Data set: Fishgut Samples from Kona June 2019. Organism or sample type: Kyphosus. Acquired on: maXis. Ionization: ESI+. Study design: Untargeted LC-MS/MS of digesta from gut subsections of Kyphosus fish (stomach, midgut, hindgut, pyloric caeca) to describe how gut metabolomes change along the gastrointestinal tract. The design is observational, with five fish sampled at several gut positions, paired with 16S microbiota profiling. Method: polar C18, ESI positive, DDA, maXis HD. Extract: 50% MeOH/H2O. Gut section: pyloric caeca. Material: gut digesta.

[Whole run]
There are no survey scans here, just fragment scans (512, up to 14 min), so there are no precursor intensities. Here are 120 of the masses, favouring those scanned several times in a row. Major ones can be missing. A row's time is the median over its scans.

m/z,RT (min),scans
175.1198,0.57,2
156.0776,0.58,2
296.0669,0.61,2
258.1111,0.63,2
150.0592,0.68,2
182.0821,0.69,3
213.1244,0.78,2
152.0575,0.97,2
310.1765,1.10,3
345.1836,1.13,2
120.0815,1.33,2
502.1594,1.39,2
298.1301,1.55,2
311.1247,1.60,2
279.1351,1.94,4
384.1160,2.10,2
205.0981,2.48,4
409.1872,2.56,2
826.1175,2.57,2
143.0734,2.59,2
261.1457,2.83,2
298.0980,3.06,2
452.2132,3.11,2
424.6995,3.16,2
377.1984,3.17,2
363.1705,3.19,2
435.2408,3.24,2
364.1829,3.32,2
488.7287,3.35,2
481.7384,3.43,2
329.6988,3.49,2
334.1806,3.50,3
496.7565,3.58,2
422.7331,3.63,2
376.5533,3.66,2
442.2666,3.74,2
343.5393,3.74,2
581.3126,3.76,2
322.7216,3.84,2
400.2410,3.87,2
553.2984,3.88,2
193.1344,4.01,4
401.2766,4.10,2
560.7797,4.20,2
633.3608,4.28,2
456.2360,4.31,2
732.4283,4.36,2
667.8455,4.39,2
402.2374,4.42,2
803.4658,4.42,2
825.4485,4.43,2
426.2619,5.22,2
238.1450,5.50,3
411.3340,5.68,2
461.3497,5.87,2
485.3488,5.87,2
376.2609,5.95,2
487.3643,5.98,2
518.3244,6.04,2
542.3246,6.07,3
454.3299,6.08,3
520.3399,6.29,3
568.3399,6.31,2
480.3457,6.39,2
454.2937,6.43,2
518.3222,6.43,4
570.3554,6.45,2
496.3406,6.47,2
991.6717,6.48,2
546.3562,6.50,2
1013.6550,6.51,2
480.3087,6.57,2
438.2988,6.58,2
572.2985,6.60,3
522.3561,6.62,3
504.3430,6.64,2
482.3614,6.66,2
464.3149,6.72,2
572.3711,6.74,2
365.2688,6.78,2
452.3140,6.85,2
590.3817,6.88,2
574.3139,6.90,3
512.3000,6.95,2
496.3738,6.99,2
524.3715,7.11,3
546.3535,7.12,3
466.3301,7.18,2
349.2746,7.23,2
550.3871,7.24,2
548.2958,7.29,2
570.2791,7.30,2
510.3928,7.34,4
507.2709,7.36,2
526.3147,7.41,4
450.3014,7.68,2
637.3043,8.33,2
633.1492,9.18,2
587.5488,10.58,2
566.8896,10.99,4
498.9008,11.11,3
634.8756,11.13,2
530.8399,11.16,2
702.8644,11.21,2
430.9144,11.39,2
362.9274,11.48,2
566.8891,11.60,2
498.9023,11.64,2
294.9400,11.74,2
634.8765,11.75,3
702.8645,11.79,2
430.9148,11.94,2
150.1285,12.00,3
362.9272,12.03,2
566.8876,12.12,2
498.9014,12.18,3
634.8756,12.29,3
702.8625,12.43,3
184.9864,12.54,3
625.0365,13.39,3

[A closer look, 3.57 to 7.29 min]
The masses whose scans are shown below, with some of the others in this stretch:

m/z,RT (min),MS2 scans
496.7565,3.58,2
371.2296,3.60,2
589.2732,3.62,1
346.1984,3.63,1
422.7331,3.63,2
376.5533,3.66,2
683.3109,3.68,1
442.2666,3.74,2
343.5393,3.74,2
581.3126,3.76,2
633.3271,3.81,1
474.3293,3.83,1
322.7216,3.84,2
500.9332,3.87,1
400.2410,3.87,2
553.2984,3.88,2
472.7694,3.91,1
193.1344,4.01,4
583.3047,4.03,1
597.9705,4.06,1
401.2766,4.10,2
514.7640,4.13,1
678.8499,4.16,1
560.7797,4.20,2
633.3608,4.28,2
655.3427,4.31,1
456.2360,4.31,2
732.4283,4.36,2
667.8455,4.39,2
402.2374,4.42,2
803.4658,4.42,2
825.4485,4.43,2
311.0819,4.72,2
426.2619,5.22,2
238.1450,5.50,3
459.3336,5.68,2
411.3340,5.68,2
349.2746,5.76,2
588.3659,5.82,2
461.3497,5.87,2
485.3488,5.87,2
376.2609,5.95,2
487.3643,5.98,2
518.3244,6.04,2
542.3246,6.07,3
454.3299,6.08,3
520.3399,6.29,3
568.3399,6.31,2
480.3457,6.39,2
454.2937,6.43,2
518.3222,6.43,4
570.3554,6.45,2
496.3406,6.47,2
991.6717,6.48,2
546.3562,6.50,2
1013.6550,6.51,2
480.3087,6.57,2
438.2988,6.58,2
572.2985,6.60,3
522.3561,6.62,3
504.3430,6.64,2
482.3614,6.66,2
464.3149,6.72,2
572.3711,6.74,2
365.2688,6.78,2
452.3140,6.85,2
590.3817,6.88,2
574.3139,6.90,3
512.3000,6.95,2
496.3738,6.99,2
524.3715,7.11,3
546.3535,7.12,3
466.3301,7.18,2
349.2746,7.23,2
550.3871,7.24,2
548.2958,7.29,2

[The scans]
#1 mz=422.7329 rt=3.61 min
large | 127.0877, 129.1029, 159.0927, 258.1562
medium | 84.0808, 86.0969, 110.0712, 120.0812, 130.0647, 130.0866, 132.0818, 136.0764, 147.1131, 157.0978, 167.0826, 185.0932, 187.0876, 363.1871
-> By mass alone: 147.1131 C6H15N2O2+, 132.0818 C9H10N+, 86.0969 C5H12N+, 84.0808 C5H10N+.

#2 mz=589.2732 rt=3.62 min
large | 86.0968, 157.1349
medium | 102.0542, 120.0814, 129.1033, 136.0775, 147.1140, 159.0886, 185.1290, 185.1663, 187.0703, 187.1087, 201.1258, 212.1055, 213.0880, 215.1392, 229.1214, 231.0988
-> By mass alone: 157.1349 C8H17N2O+, 136.0775 C8H10NO+, 86.0968 C5H12N+.

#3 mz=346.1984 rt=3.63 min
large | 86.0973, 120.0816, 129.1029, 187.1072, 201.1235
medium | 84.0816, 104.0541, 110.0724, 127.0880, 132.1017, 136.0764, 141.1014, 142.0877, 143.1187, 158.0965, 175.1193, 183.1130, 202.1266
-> Tentative composition C15H28N3O6+.
Ranked candidates for C15H27N3O6 [M+H]+:
Leu-Asp-Val, CC(C)CC(N)C(=O)NC(CC(=O)O)C(=O)NC(C(=O)O)C(C)C (21%)
Asp-Ile-Val, CCC(C)C(NC(=O)C(N)CC(=O)O)C(=O)NC(C(=O)O)C(C)C (5%)
Ile-Asp-Val, CCC(C)C(N)C(=O)NC(CC(=O)O)C(=O)NC(C(=O)O)C(C)C (4%)
Asp-Leu-Val, CC(C)CC(NC(=O)C(N)CC(=O)O)C(=O)NC(C(=O)O)C(C)C (3%)
none of these (67%)
Fragment ions:
84.0816: C5H10N+
86.0973: C5H12N+
110.0724: C5H8N3+
127.0880: C6H11N2O+
132.1017: C6H14NO2+
136.0764: C8H10NO+
142.0877: C7H12NO2+
143.1187: C7H15N2O+
158.0965: C11H12N+
183.1130: C9H15N2O2+
201.1235: C9H17N2O3+

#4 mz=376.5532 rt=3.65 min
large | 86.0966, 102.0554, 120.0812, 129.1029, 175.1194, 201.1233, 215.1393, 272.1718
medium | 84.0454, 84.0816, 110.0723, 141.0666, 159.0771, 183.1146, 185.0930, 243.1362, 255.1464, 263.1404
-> By mass alone: 159.0771 C6H11N2O3+, 102.0554 C4H8NO2+, 86.0966 C5H12N+, 84.0816 C5H10N+, 84.0454 C4H6NO+.

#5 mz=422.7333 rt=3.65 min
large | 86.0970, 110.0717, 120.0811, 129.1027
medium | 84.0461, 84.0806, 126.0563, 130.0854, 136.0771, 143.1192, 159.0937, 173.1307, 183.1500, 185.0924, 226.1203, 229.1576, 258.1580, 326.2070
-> By mass alone: 143.1192 C7H15N2O+, 136.0771 C8H10NO+, 126.0563 C6H8NO2+, 86.0970 C5H12N+, 84.0806 C5H10N+.

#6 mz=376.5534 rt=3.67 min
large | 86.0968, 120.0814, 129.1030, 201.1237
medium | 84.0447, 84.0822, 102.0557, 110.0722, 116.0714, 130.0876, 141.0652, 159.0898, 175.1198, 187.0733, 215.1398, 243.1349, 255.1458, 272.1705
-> By mass alone: 130.0876 C6H12NO2+, 116.0714 C5H10NO2+, 102.0557 C4H8NO2+, 86.0968 C5H12N+, 84.0822 C5H10N+, 84.0447 C4H6NO+.

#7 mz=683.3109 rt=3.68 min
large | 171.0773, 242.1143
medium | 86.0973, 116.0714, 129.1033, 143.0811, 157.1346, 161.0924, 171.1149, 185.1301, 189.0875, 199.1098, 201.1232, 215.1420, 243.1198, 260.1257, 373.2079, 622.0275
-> By mass alone: 161.0924 C6H13N2O3+, 116.0714 C5H10NO2+, 86.0973 C5H12N+.

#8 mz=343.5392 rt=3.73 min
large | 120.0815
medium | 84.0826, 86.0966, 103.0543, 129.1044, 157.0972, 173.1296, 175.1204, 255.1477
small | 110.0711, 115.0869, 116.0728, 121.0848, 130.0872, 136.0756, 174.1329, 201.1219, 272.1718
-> By mass alone: 115.0869 C5H11N2O+, 103.0543 C8H7+, 86.0966 C5H12N+.

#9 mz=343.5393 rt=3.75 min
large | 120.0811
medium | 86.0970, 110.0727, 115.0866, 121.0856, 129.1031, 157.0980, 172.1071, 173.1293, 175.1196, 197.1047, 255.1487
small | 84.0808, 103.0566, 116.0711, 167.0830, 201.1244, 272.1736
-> By mass alone: 116.0711 C5H10NO2+, 115.0866 C5H11N2O+, 86.0970 C5H12N+, 84.0808 C5H10N+.

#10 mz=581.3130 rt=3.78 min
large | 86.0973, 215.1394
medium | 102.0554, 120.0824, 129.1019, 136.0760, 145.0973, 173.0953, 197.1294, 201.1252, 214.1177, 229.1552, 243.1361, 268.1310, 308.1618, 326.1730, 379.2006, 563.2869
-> By mass alone: 145.0973 C6H13N2O2+, 102.0554 C4H8NO2+, 86.0973 C5H12N+.

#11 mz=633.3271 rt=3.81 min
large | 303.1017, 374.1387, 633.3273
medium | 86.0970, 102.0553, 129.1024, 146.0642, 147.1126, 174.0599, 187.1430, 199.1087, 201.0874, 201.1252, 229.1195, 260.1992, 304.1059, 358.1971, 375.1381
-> Ion C27H49N6O9S+, likely [M+H]+ of C27H48N6O9S; structure open.
Fragment ions:
86.0970: C5H12N+
102.0553: C4H8NO2+
146.0642: C6H12NOS+
147.1126: C6H15N2O2+
174.0599: C7H12NO2S+
199.1087: C9H15N2O3+
201.0874: C8H13N2O4+
201.1252: C9H17N2O3+
260.1992: C12H26N3O3+
633.3273: C27H49N6O9S+ (precursor)

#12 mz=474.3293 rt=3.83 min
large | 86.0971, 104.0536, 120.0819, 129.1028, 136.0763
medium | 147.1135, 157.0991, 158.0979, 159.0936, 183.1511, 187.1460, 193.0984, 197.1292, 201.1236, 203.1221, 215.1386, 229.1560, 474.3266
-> By mass alone: 158.0979 C11H12N+, 86.0971 C5H12N+.

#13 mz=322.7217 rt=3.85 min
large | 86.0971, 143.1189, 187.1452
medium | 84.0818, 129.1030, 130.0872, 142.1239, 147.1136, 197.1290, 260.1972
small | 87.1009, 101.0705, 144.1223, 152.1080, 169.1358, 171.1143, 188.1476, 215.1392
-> By mass alone: 101.0705 C4H9N2O+, 86.0971 C5H12N+, 84.0818 C5H10N+.

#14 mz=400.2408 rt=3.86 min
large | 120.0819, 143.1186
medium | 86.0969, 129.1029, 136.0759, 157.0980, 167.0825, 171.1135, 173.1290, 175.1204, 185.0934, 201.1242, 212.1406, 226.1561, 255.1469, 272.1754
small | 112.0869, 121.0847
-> By mass alone: 86.0969 C5H12N+.

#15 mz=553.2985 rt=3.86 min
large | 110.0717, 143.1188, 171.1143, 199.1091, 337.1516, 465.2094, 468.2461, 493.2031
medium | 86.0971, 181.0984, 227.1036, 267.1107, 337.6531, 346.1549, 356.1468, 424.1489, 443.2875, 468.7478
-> By mass alone: 86.0971 C5H12N+.

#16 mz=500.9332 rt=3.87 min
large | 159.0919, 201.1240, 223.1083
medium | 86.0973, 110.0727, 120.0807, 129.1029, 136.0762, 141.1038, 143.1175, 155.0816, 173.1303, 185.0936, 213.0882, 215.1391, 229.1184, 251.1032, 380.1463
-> By mass alone: 159.0919 C10H11N2+, 141.1038 C7H13N2O+, 86.0973 C5H12N+.

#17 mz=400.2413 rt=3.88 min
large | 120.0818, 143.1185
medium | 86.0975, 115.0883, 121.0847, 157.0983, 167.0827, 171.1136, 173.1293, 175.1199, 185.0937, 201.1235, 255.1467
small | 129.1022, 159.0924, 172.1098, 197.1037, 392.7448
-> By mass alone: 159.0924 C10H11N2+, 115.0883 C5H11N2O+, 86.0975 C5H12N+.

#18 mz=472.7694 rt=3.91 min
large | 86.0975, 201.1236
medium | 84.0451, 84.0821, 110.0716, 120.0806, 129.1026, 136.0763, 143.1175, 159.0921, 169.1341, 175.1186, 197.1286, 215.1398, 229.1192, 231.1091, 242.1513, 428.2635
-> By mass alone: 159.0921 C10H11N2+, 86.0975 C5H12N+, 84.0821 C5H10N+, 84.0451 C4H6NO+.

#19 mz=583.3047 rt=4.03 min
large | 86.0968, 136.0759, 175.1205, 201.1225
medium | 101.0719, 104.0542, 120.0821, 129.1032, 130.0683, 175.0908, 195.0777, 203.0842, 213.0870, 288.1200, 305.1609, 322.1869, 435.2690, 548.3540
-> By mass alone: 101.0719 C4H9N2O+, 86.0968 C5H12N+.

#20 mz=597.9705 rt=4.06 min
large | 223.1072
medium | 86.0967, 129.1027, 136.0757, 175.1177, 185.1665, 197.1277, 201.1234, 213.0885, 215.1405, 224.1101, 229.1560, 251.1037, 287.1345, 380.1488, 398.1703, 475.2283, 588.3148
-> By mass alone: 86.0967 C5H12N+.

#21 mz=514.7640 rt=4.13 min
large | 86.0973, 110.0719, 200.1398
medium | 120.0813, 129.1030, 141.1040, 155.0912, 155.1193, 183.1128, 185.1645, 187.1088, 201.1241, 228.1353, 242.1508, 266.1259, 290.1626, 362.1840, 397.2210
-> By mass alone: 155.1193 C8H15N2O+, 141.1040 C7H13N2O+, 86.0973 C5H12N+.

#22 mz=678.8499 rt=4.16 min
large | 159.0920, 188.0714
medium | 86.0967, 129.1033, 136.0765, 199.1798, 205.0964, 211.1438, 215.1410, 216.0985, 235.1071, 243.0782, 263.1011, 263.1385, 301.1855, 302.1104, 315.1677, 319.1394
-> By mass alone: 159.0920 C10H11N2+, 86.0967 C5H12N+.

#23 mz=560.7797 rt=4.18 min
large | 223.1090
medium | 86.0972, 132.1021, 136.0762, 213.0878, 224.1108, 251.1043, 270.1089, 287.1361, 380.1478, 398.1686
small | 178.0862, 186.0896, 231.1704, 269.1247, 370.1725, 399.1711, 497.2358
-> By mass alone: 86.0972 C5H12N+.

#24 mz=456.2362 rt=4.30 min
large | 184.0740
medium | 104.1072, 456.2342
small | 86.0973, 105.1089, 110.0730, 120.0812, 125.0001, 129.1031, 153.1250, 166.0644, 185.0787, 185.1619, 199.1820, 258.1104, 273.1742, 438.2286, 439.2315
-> Ion C19H39NO9P+, likely [M+H]+ of C19H38NO9P; structure open. Class: Glycerophospholipids.
Ranked candidates for C19H38NO9P [M+H]+:
CCOC(=O)CCCCCCCC(=O)OCC(O)COP(=O)([O-])OCC[N+](C)(C)C (in silico) (13%)
none of these (87%)
Fragment ions:
86.0973: C5H12N+
104.1072: C5H14NO+
125.0001: C2H6O4P+
184.0740: C5H15NO4P+
438.2286: C19H37NO8P+ (loss of H2O)
456.2342: C19H39NO9P+ (precursor)

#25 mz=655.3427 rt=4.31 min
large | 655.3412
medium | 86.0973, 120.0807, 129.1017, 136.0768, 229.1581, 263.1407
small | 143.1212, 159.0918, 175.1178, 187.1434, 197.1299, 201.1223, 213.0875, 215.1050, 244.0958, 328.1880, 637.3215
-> Ion C31H48N6NaO8+, likely [M+Na]+ of C31H48N6O8; structure open. Class: Polypeptides. This ion alone may not settle the call.
Fragment ions:
86.0973: C5H12N+
136.0768: C8H10NO+
159.0918: C10H11N2+
201.1223: C7H18N2NaO3+
229.1581: C14H22NaO+

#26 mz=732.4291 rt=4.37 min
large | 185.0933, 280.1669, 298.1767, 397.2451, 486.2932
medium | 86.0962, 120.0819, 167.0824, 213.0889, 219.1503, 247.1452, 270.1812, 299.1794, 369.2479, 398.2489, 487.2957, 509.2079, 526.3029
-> Tentative composition C36H58N7O9+.
Fragment ions:
86.0962: C5H12N+
167.0824: C8H11N2O2+
185.0933: C8H13N2O3+
219.1503: C13H19N2O+
247.1452: C14H19N2O2+
280.1669: C14H22N3O3+
298.1767: C14H24N3O4+

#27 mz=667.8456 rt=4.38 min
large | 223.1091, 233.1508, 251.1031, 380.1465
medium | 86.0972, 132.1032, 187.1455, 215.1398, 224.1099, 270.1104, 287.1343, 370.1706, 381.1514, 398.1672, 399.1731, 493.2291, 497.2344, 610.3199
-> By mass alone: 132.1032 C6H14NO2+, 86.0972 C5H12N+.

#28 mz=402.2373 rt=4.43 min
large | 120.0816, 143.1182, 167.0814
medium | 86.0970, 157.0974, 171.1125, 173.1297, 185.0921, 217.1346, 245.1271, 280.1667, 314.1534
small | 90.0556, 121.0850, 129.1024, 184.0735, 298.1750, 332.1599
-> By mass alone: 90.0556 C3H8NO2+, 86.0970 C5H12N+.

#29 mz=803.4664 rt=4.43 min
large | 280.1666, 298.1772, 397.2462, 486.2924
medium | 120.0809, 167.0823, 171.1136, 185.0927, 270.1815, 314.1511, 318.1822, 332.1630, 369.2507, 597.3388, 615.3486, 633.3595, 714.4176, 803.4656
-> Not annotated.

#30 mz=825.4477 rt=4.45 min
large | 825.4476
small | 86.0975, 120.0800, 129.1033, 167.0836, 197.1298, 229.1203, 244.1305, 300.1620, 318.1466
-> [M+H]+ of C36H60N10O12; a weak lead is Davunetide, CCC(C)C(NC(=O)C(CO)NC(=O)C(NC(=O)C1CCCN1C(=O)C(C)NC(=O)C(N)CC(N)=O)C(C)C)C(=O)N1CCCC1C(=O)NC(CCC(N)=O)C(=O)O or something close to it.
Ranked candidates for C36H60N10O12 [M+H]+:
Davunetide, CCC(C)C(NC(=O)C(CO)NC(=O)C(NC(=O)C1CCCN1C(=O)C(C)NC(=O)C(N)CC(N)=O)C(C)C)C(=O)N1CCCC1C(=O)NC(CCC(N)=O)C(=O)O (48%)
none of these (52%)
Fragment ions:
86.0975: C5H12N+
167.0836: C8H11N2O2+
197.1298: C10H17N2O2+
825.4476: C36H61N10O12+ (precursor)

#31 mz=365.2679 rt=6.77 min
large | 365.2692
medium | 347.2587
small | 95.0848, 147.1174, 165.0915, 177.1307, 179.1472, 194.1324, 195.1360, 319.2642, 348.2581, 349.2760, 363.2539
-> Ion C22H37O4+, likely [M+H]+ of C22H36O4; structure open.
Ranked candidates for C22H36O4 [M+H]+:
6-dodecanoyl-2,2,4,4-tetramethylcyclohexane-1,3,5-trione, CCCCCCCCCCCC(=O)C1C(=O)C(C)(C)C(=O)C(C)(C)C1=O (7%)
2,4-dihydroxy-6-pentadecylbenzoic acid, CCCCCCCCCCCCCCCc1cc(O)cc(O)c1C(=O)O (3%)
none of these (90%)
Fragment ions:
147.1174: C11H15+
165.0915: C10H13O2+
194.1324: C12H18O2+•
319.2642: C21H35O2+ (loss of CH2O2)
347.2587: C22H35O3+ (loss of H2O)
365.2692: C22H37O4+ (precursor)

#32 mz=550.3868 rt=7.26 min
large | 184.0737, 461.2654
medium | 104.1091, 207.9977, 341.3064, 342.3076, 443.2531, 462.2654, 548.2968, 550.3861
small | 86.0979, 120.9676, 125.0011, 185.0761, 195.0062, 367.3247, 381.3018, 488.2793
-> [M+H]+ of LPC 20:1, C28H56NO7P. Much of the strong signal is not assigned to this ion.

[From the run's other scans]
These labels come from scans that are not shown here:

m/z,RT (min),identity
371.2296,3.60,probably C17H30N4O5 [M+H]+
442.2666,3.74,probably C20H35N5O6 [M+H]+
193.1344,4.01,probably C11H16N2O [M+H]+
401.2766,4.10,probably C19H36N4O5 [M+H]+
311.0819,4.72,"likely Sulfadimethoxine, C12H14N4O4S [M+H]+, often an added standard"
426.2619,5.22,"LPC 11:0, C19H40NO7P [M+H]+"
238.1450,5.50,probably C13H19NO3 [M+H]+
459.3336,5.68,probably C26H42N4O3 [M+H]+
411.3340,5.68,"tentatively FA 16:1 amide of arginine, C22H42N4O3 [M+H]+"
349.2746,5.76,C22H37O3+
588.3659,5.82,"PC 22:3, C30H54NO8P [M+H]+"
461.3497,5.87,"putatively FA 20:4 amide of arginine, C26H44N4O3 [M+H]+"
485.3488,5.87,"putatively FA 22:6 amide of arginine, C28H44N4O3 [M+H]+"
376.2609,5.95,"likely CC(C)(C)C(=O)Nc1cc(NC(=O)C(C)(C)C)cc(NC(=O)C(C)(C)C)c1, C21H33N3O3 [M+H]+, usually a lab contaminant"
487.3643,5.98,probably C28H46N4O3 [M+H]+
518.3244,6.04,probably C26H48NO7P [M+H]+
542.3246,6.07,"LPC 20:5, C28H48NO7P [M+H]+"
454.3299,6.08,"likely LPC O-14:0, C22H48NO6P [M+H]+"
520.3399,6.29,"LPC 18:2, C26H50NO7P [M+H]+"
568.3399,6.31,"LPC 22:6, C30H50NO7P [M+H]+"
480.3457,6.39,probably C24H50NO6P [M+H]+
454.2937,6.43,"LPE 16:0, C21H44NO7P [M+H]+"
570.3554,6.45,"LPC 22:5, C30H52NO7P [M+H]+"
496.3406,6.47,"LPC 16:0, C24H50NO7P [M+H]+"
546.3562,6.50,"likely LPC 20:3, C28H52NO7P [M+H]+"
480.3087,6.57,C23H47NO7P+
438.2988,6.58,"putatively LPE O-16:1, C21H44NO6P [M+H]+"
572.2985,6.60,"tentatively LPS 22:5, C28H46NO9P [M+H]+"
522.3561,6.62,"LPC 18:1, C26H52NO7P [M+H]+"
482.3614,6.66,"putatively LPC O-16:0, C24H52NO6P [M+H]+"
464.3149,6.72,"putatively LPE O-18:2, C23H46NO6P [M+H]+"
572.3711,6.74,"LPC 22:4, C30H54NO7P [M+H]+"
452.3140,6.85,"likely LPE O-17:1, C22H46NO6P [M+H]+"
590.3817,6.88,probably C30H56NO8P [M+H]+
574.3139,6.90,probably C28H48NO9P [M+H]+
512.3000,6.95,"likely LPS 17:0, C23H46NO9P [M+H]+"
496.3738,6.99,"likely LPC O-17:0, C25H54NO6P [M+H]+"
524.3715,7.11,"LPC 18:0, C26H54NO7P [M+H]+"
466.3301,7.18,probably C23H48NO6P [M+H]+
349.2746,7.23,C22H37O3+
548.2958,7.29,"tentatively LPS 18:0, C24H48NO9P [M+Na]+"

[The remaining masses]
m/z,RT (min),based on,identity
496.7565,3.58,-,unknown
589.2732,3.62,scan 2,unknown
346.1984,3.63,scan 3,tentatively C15H28N3O6+
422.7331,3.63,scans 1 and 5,unknown
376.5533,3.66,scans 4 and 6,unknown
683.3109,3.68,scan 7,unknown
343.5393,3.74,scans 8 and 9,unknown
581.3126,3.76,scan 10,unknown
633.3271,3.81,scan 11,probably C27H48N6O9S [M+H]+
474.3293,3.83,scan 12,unknown
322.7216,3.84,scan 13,unknown
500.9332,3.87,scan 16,unknown
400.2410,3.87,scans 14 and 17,unknown
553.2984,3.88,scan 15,unknown
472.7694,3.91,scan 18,unknown
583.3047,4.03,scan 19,unknown
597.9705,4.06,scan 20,unknown
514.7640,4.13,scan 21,unknown
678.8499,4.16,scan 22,unknown
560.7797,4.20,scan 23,unknown
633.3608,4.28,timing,probably [M+H]+ of the molecule that gives 655.3427 (C31H48N6O8)
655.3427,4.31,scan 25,probably C31H48N6O8 [M+Na]+
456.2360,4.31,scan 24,probably C19H38NO9P [M+H]+
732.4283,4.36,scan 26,tentatively C36H58N7O9+
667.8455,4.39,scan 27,unknown
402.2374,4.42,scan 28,unknown
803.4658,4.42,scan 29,unknown
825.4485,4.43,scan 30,"tentatively Davunetide or an isomer, C36H60N10O12 [M+H]+"
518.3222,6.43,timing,probably [M+Na]+ of the molecule that gives 496.3406 (LPC 16:0)
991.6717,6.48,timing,probably [2M+H]+ of the molecule that gives 496.3406 (LPC 16:0)
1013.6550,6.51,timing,probably [2M+Na]+ of the molecule that gives 496.3406 (LPC 16:0)
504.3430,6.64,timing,probably [M+Na]+ of the molecule that gives 482.3614 (putatively LPC O-16:0)
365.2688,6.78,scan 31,probably C22H36O4 [M+H]+
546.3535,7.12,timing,probably [M+Na]+ of the molecule that gives 524.3715 (LPC 18:0)
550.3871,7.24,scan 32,"likely LPC 20:1, C28H56NO7P [M+H]+ (the spectrum may be mixed)"

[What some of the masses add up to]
- At 4.31 min, 2 masses probably come from one molecule, C31H48N6O8: 655.3427 [M+Na]+ and 633.3608 [M+H]+.
- At 6.47 min, 4 masses probably come from one molecule, LPC 16:0 (C24H50NO7P): 496.3406 [M+H]+, 518.3222 [M+Na]+, 991.6717 [2M+H]+ and 1013.6550 [2M+Na]+.
- At 6.66 min, 2 masses probably come from one molecule, putatively LPC O-16:0 (C24H52NO6P): 482.3614 [M+H]+ and 504.3430 [M+Na]+.
- At 7.11 min, 2 masses probably come from one molecule, LPC 18:0 (C26H54NO7P): 524.3715 [M+H]+ and 546.3535 [M+Na]+.